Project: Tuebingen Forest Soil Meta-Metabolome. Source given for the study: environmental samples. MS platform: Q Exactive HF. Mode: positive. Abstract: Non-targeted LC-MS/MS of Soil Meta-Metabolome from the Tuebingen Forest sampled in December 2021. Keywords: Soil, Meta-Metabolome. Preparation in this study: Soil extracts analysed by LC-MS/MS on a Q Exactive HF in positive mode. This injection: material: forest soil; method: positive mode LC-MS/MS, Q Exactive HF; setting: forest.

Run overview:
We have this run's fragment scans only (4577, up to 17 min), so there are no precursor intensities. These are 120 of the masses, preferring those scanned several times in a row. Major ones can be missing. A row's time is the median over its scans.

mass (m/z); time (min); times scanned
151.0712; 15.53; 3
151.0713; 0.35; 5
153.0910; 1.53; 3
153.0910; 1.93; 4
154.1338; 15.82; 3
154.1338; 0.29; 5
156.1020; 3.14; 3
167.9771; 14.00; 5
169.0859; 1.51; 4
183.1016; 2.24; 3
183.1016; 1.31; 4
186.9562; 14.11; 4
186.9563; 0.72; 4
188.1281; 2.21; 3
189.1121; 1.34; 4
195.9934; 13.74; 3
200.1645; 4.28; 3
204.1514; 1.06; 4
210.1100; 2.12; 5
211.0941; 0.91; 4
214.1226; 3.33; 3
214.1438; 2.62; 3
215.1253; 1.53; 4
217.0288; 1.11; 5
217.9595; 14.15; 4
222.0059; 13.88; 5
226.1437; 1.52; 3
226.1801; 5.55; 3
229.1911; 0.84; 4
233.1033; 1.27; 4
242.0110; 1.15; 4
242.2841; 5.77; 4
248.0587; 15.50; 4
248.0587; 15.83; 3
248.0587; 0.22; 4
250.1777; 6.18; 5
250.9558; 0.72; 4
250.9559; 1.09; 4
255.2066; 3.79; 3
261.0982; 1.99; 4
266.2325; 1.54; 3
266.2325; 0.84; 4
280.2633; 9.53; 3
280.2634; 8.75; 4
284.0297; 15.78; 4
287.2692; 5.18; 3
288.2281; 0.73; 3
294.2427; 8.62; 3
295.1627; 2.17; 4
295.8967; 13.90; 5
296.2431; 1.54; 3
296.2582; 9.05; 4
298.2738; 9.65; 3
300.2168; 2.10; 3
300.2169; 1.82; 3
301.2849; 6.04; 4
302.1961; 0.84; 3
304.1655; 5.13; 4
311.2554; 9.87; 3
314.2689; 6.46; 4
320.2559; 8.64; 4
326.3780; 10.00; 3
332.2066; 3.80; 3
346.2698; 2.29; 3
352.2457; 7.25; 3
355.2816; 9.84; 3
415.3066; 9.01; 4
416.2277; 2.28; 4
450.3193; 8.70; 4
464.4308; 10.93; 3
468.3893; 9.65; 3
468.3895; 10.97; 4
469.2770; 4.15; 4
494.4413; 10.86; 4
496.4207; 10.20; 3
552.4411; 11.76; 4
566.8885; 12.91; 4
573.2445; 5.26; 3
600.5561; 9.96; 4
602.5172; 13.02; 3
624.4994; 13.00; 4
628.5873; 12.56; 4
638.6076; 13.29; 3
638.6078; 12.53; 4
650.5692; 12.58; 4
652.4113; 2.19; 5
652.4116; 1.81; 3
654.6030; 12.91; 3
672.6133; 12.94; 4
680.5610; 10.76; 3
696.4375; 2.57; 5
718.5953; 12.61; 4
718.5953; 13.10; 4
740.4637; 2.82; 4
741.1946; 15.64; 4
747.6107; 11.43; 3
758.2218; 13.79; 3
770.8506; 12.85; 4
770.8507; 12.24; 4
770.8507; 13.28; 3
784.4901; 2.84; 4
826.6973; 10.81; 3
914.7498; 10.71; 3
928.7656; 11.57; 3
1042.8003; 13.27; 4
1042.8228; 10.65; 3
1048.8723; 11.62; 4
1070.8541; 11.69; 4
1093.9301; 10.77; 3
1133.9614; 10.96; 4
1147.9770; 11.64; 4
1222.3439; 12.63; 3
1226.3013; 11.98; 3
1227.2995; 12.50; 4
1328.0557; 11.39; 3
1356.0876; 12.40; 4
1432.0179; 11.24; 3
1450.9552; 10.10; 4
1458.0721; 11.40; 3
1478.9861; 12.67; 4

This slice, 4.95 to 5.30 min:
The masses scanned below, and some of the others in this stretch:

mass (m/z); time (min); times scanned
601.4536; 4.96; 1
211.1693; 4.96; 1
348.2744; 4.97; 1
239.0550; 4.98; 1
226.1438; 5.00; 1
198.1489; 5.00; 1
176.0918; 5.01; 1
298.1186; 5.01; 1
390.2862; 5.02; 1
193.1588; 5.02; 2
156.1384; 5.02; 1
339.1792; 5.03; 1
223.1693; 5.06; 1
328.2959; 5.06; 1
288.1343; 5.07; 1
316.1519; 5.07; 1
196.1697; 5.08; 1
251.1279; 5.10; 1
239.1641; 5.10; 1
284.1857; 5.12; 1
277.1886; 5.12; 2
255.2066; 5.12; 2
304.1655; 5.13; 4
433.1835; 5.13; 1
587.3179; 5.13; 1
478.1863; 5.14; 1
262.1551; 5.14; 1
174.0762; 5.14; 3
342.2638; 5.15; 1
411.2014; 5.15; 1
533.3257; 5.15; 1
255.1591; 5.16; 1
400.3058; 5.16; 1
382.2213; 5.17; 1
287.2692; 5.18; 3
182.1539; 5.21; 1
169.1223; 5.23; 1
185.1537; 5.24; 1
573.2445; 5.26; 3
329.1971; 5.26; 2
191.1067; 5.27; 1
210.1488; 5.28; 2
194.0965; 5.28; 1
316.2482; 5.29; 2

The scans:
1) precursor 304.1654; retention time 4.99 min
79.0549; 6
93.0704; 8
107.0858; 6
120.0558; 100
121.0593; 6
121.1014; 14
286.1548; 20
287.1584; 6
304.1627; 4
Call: Likely formula C16H21N3O3 ([M+H]+, ion C16H22N3O3+). Confidence 0.97.
Assigned peaks:
  121.1014: C9H13+
  120.0558: C6H6N3+
  107.0858: C8H11+
  93.0704: C7H9+
  79.0549: C6H7+

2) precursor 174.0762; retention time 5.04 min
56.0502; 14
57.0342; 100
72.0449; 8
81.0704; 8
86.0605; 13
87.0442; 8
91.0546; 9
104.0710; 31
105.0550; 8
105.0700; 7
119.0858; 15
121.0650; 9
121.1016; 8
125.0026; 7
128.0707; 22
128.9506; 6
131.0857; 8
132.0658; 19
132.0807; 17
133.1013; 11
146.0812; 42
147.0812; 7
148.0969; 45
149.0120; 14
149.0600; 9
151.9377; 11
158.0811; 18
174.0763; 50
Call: Ion formula C7H12NO4+; adduct and structure open. Confidence 0.98.
Assigned peaks:
  174.0763: precursor
  146.0812: C6H12NO3+ (CO lost)
  132.0658: C5H10NO3+ (C2H2O lost)
  128.0707: C6H10NO2+ (CH2O2 lost)
  105.0550: C4H9O3+ (C3H3NO lost)
  104.0710: C4H10NO2+ (C3H2O2 lost)
  87.0442: C4H7O2+ (C3H5NO2 lost)
  86.0605: C4H8NO+ (C3H4O3 lost)
  81.0704: C6H9+ (CH3NO4 lost)
  72.0449: C3H6NO+
  57.0342: C3H5O+
  56.0502: C3H6N+

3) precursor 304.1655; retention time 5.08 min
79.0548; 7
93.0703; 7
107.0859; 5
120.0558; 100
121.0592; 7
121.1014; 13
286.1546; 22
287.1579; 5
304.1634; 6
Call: Likely formula C16H21N3O3 ([M+H]+, ion C16H22N3O3+). Confidence 0.97.
Assigned peaks:
  304.1634: precursor
  121.1014: C9H13+
  120.0558: C6H6N3+
  107.0859: C8H11+
  93.0703: C7H9+
  79.0548: C6H7+

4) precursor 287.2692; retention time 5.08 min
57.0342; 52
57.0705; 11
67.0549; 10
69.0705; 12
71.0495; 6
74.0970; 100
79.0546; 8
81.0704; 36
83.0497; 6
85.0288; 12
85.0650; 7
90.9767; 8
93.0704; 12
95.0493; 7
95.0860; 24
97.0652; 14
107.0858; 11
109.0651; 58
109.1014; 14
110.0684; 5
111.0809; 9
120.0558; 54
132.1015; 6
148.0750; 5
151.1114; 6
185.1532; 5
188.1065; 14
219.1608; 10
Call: Best ion formula, uncertain: C16H35N2O2+. A better scan would help confirm this. Confidence 0.71.
Assigned peaks:
  151.1114: C10H15O+
  132.1015: C6H14NO2+
  111.0809: C7H11O+
  109.1014: C8H13+
  109.0651: C7H9O+
  107.0858: C8H11+
  97.0652: C6H9O+
  95.0860: C7H11+
  95.0493: C6H7O+
  93.0704: C7H9+
  85.0650: C5H9O+
  85.0288: C4H5O2+
  83.0497: C5H7O+
  81.0704: C6H9+
  79.0546: C6H7+
  74.0970: C4H12N+
  71.0495: C4H7O+
  69.0705: C5H9+
  67.0549: C5H7+
  57.0705: C4H9+
  57.0342: C3H5O+

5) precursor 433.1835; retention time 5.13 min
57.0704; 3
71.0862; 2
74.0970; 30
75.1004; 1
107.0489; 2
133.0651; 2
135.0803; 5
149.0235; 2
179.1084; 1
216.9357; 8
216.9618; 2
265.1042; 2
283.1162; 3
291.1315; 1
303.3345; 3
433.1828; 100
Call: Ion formula C21H30NaO8+; adduct and structure open. Another ion of the same compound would help confirm this.

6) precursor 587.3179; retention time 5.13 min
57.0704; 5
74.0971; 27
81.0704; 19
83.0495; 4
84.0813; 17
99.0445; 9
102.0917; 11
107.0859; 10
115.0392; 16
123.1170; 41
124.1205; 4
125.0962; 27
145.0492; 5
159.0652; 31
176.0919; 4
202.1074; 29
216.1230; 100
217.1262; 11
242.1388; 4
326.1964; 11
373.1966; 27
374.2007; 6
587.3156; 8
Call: By mass alone: 125.0962 C8H13O+, 123.1170 C9H15+, 115.0392 C5H7O3+, 107.0859 C8H11+, 102.0917 C5H12NO+, 99.0445 C5H7O2+, 84.0813 C5H10N+, 81.0704 C6H9+, 74.0971 C4H12N+. No formula scored well. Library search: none.

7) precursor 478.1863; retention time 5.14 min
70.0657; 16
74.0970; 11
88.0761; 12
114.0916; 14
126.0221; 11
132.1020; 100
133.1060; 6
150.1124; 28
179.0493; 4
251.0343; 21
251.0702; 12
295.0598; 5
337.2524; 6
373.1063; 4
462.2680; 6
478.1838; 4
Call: Likely formula C27H27NO7 ([M+H]+, ion C27H28NO7+). Confidence 0.88.
Assigned peaks:
  478.1838: precursor
  251.0702: C16H11O3+
  179.0493: C13H7O+
  150.1124: C6H16NO3+
  132.1020: C6H14NO2+
  114.0916: C6H12NO+
  88.0761: C4H10NO+
  74.0970: C4H12N+
  70.0657: C4H8N+

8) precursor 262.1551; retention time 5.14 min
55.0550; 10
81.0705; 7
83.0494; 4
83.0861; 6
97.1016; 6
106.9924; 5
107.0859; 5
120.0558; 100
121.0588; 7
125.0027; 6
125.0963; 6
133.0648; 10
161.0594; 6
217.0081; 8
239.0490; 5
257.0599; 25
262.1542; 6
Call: Likely formula C14H19N3O2 ([M+H]+, ion C14H20N3O2+). Confidence 0.76.
Assigned peaks:
  262.1542: precursor
  161.0594: C10H9O2+
  133.0648: C9H9O+
  125.0963: C8H13O+
  120.0558: C6H6N3+
  107.0859: C8H11+
  97.1016: C7H13+
  83.0861: C6H11+
  83.0494: C5H7O+
  81.0705: C6H9+
  55.0550: C4H7+

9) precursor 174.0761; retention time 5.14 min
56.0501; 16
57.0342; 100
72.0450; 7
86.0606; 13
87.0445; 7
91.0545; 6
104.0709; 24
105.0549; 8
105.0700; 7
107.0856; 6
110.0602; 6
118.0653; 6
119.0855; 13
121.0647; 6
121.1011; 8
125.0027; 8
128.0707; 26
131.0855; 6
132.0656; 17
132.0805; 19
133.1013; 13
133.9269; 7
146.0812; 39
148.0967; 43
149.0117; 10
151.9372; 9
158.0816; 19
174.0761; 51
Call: Ion formula C7H12NO4+; adduct and structure open. Confidence 0.98.
Assigned peaks:
  174.0761: precursor
  146.0812: C6H12NO3+ (CO lost)
  132.0656: C5H10NO3+ (C2H2O lost)
  128.0707: C6H10NO2+ (CH2O2 lost)
  110.0602: C6H8NO+ (CH2O2 + H2O lost)
  105.0549: C4H9O3+ (C3H3NO lost)
  104.0709: C4H10NO2+ (C3H2O2 lost)
  87.0445: C4H7O2+ (C3H5NO2 lost)
  86.0606: C4H8NO+ (C3H4O3 lost)
  72.0450: C3H6NO+
  57.0342: C3H5O+
  56.0501: C3H6N+

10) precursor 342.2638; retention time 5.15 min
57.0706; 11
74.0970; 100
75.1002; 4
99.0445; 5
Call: Ion formula C19H36NO4+; adduct and structure open. Confidence 0.97.
Assigned peaks:
  99.0445: C5H7O2+
  74.0970: C4H12N+
  57.0706: C4H9+

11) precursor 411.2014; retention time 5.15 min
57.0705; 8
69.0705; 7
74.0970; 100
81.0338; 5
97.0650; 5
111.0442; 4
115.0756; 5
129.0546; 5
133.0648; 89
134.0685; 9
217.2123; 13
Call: By mass alone: 133.0648 C9H9O+, 115.0756 C6H11O2+, 74.0970 C4H12N+, 69.0705 C5H9+, 57.0705 C4H9+. No formula scored well. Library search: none.

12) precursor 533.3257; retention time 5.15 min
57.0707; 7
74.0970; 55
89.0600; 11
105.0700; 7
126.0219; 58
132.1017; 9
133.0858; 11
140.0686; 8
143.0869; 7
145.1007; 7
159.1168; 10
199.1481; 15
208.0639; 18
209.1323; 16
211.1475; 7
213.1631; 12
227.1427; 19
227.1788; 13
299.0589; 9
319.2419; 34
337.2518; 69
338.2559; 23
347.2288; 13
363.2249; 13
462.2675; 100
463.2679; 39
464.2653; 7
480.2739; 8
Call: Likely Taurocholic acid, CC(CCC(=O)NCCS(=O)(=O)O)C1CCC2C3C(O)CC4CC(O)CCC4(C)C3CC(O)C12C or a close isomer (C26H45NO7S, [M+NH4]+). Confidence 0.86.
Chance of each structure for C26H45NO7S [M+NH4]+:
  31% Taurocholic acid, CC(CCC(=O)NCCS(=O)(=O)O)C1CCC2C3C(O)CC4CC(O)CCC4(C)C3CC(O)C12C
  8% CC(CCC(=O)NCCS(=O)(=O)O)C1CCC2C3(O)CCC4CC(O)CCC4(C)C3CC(O)C12C
  8% taurohyocholic acid, CC(CCC(=O)NCCS(=O)(=O)O)C1CCC2C3C(O)C(O)C4CC(O)CCC4(C)C3CCC12C
  5% CC(CCC(=O)NCCS(=O)(=O)O)C1CCC2C3CC(O)C4CC(O)CCC4(C)C3CC(O)C12C
  4% CC(CCC(=O)NCCS(=O)(=O)O)C1CCC2C3C(O)CC4(O)CC(O)CCC4(C)C3CCC12C
  44% none of these
Assigned peaks:
  462.2675: C26H40NO4S+
  319.2419: C16H35N2O2S+
  199.1481: C15H19+
  159.1168: C12H15+
  145.1007: C11H13+
  143.0869: C11H11+
  132.1017: C6H14NO2+
  126.0219: C2H8NO3S+
  105.0700: C8H9+
  74.0970: C4H12N+
  57.0707: C4H9+

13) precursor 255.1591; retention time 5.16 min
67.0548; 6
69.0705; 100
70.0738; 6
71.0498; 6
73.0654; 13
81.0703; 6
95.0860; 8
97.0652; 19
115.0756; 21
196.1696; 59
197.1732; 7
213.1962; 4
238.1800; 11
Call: Best ion formula, uncertain: C14H23O4+. Confidence 0.81.
Assigned peaks:
  115.0756: C6H11O2+
  97.0652: C6H9O+
  95.0860: C7H11+
  81.0703: C6H9+
  73.0654: C4H9O+
  71.0498: C4H7O+
  69.0705: C5H9+
  67.0548: C5H7+

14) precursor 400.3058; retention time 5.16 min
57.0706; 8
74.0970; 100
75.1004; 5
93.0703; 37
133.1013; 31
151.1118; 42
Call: Best ion formula, uncertain: C22H42NO5+. Confidence 0.83.
Assigned peaks:
  151.1118: C10H15O+
  133.1013: C10H13+
  93.0703: C7H9+
  74.0970: C4H12N+
  57.0706: C4H9+

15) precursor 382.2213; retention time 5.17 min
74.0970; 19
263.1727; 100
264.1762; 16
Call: Ion formula C20H32NO6+; adduct and structure open. A better scan would help confirm this. Confidence 0.90.

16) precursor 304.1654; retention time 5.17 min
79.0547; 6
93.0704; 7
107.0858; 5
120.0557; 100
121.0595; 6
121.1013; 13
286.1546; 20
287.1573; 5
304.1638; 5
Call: Best ion formula, uncertain: C16H22N3O3+. Confidence 0.74.
Assigned peaks:
  304.1638: precursor
  121.1013: C9H13+
  120.0557: C6H6N3+
  107.0858: C8H11+
  93.0704: C7H9+
  79.0547: C6H7+

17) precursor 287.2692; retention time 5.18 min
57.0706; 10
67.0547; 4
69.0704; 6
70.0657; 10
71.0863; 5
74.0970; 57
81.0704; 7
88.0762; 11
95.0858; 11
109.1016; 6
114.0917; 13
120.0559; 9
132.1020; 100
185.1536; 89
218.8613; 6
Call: Best ion formula, uncertain: C16H35N2O2+. Confidence 0.72.
Assigned peaks:
  185.1536: C11H21O2+
  132.1020: C6H14NO2+
  114.0917: C6H12NO+
  109.1016: C8H13+
  95.0858: C7H11+
  88.0762: C4H10NO+
  81.0704: C6H9+
  74.0970: C4H12N+
  71.0863: C5H11+
  70.0657: C4H8N+
  69.0704: C5H9+
  67.0547: C5H7+
  57.0706: C4H9+

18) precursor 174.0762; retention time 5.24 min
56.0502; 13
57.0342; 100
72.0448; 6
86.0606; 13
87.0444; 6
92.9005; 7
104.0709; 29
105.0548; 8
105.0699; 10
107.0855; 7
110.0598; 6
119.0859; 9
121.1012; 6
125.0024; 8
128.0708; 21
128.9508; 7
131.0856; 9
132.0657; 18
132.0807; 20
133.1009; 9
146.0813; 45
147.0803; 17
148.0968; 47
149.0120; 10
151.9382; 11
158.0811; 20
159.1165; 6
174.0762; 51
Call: Ion formula C7H12NO4+; adduct and structure open. Confidence 0.98.
Assigned peaks:
  174.0762: precursor
  146.0813: C6H12NO3+ (CO lost)
  132.0657: C5H10NO3+ (C2H2O lost)
  128.0708: C6H10NO2+ (CH2O2 lost)
  110.0598: C6H8NO+ (CH2O2 + H2O lost)
  105.0548: C4H9O3+ (C3H3NO lost)
  104.0709: C4H10NO2+ (C3H2O2 lost)
  87.0444: C4H7O2+ (C3H5NO2 lost)
  86.0606: C4H8NO+ (C3H4O3 lost)
  72.0448: C3H6NO+
  57.0342: C3H5O+
  56.0502: C3H6N+

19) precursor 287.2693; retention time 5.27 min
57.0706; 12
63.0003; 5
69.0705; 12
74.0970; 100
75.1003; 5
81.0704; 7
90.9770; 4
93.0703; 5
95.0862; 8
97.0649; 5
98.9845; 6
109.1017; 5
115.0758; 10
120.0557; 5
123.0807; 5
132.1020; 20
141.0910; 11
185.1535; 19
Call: Best ion formula, uncertain: C16H35N2O2+. Confidence 0.72.
Assigned peaks:
  185.1535: C11H21O2+
  141.0910: C8H13O2+
  132.1020: C6H14NO2+
  123.0807: C8H11O+
  115.0758: C6H11O2+
  109.1017: C8H13+
  97.0649: C6H9O+
  95.0862: C7H11+
  93.0703: C7H9+
  81.0704: C6H9+
  74.0970: C4H12N+
  69.0705: C5H9+
  57.0706: C4H9+

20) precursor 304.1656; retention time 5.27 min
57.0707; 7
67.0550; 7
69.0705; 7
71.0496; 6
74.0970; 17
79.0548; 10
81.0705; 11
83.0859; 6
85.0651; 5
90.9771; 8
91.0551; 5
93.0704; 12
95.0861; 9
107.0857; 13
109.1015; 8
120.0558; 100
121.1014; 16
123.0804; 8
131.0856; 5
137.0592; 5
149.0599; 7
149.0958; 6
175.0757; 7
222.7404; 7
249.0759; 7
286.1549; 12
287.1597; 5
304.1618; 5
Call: Likely formula C16H21N3O3 ([M+H]+, ion C16H22N3O3+). Confidence 0.94.
Assigned peaks:
  175.0757: C11H11O2+
  149.0958: C10H13O+
  149.0599: C9H9O2+
  131.0856: C10H11+
  123.0804: C8H11O+
  121.1014: C9H13+
  120.0558: C6H6N3+
  109.1015: C8H13+
  107.0857: C8H11+
  95.0861: C7H11+
  93.0704: C7H9+
  91.0551: C7H7+
  85.0651: C5H9O+
  83.0859: C6H11+
  81.0705: C6H9+
  79.0548: C6H7+
  74.0970: C4H12N+
  71.0496: C4H7O+
  69.0705: C5H9+
  67.0550: C5H7+
  57.0707: C4H9+

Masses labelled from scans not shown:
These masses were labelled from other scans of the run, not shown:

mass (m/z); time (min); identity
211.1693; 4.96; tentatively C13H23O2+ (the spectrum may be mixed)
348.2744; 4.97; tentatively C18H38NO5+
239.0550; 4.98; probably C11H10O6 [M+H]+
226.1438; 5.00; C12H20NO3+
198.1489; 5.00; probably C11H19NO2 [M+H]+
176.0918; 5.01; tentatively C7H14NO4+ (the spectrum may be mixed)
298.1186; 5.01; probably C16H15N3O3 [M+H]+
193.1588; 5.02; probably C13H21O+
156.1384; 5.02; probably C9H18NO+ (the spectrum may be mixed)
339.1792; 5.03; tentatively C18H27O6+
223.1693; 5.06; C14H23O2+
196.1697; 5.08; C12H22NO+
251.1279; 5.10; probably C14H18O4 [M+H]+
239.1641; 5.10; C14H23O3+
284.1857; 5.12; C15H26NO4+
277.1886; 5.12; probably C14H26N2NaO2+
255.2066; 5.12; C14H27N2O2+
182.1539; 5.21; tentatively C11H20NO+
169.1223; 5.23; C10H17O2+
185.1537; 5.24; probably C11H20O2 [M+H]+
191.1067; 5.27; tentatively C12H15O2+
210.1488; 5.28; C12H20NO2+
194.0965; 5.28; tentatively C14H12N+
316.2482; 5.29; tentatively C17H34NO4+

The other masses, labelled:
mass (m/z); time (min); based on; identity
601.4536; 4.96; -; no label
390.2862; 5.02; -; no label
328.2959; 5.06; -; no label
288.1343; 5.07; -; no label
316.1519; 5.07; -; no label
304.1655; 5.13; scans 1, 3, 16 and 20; probably C16H21N3O3 [M+H]+
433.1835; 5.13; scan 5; probably C21H30NaO8+
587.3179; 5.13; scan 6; no label
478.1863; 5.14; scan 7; probably C27H27NO7 [M+H]+
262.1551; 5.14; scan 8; probably C14H19N3O2 [M+H]+
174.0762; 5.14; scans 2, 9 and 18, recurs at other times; C7H12NO4+ (perhaps background, or a peak's tail)
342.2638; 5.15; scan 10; C19H36NO4+
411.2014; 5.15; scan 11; no label
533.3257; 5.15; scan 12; likely Taurocholic acid or an isomer, C26H45NO7S [M+NH4]+
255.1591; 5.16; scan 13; tentatively C14H23O4+
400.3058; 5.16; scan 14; tentatively C22H42NO5+
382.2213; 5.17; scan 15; probably C20H32NO6+
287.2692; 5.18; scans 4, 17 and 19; tentatively C16H35N2O2+
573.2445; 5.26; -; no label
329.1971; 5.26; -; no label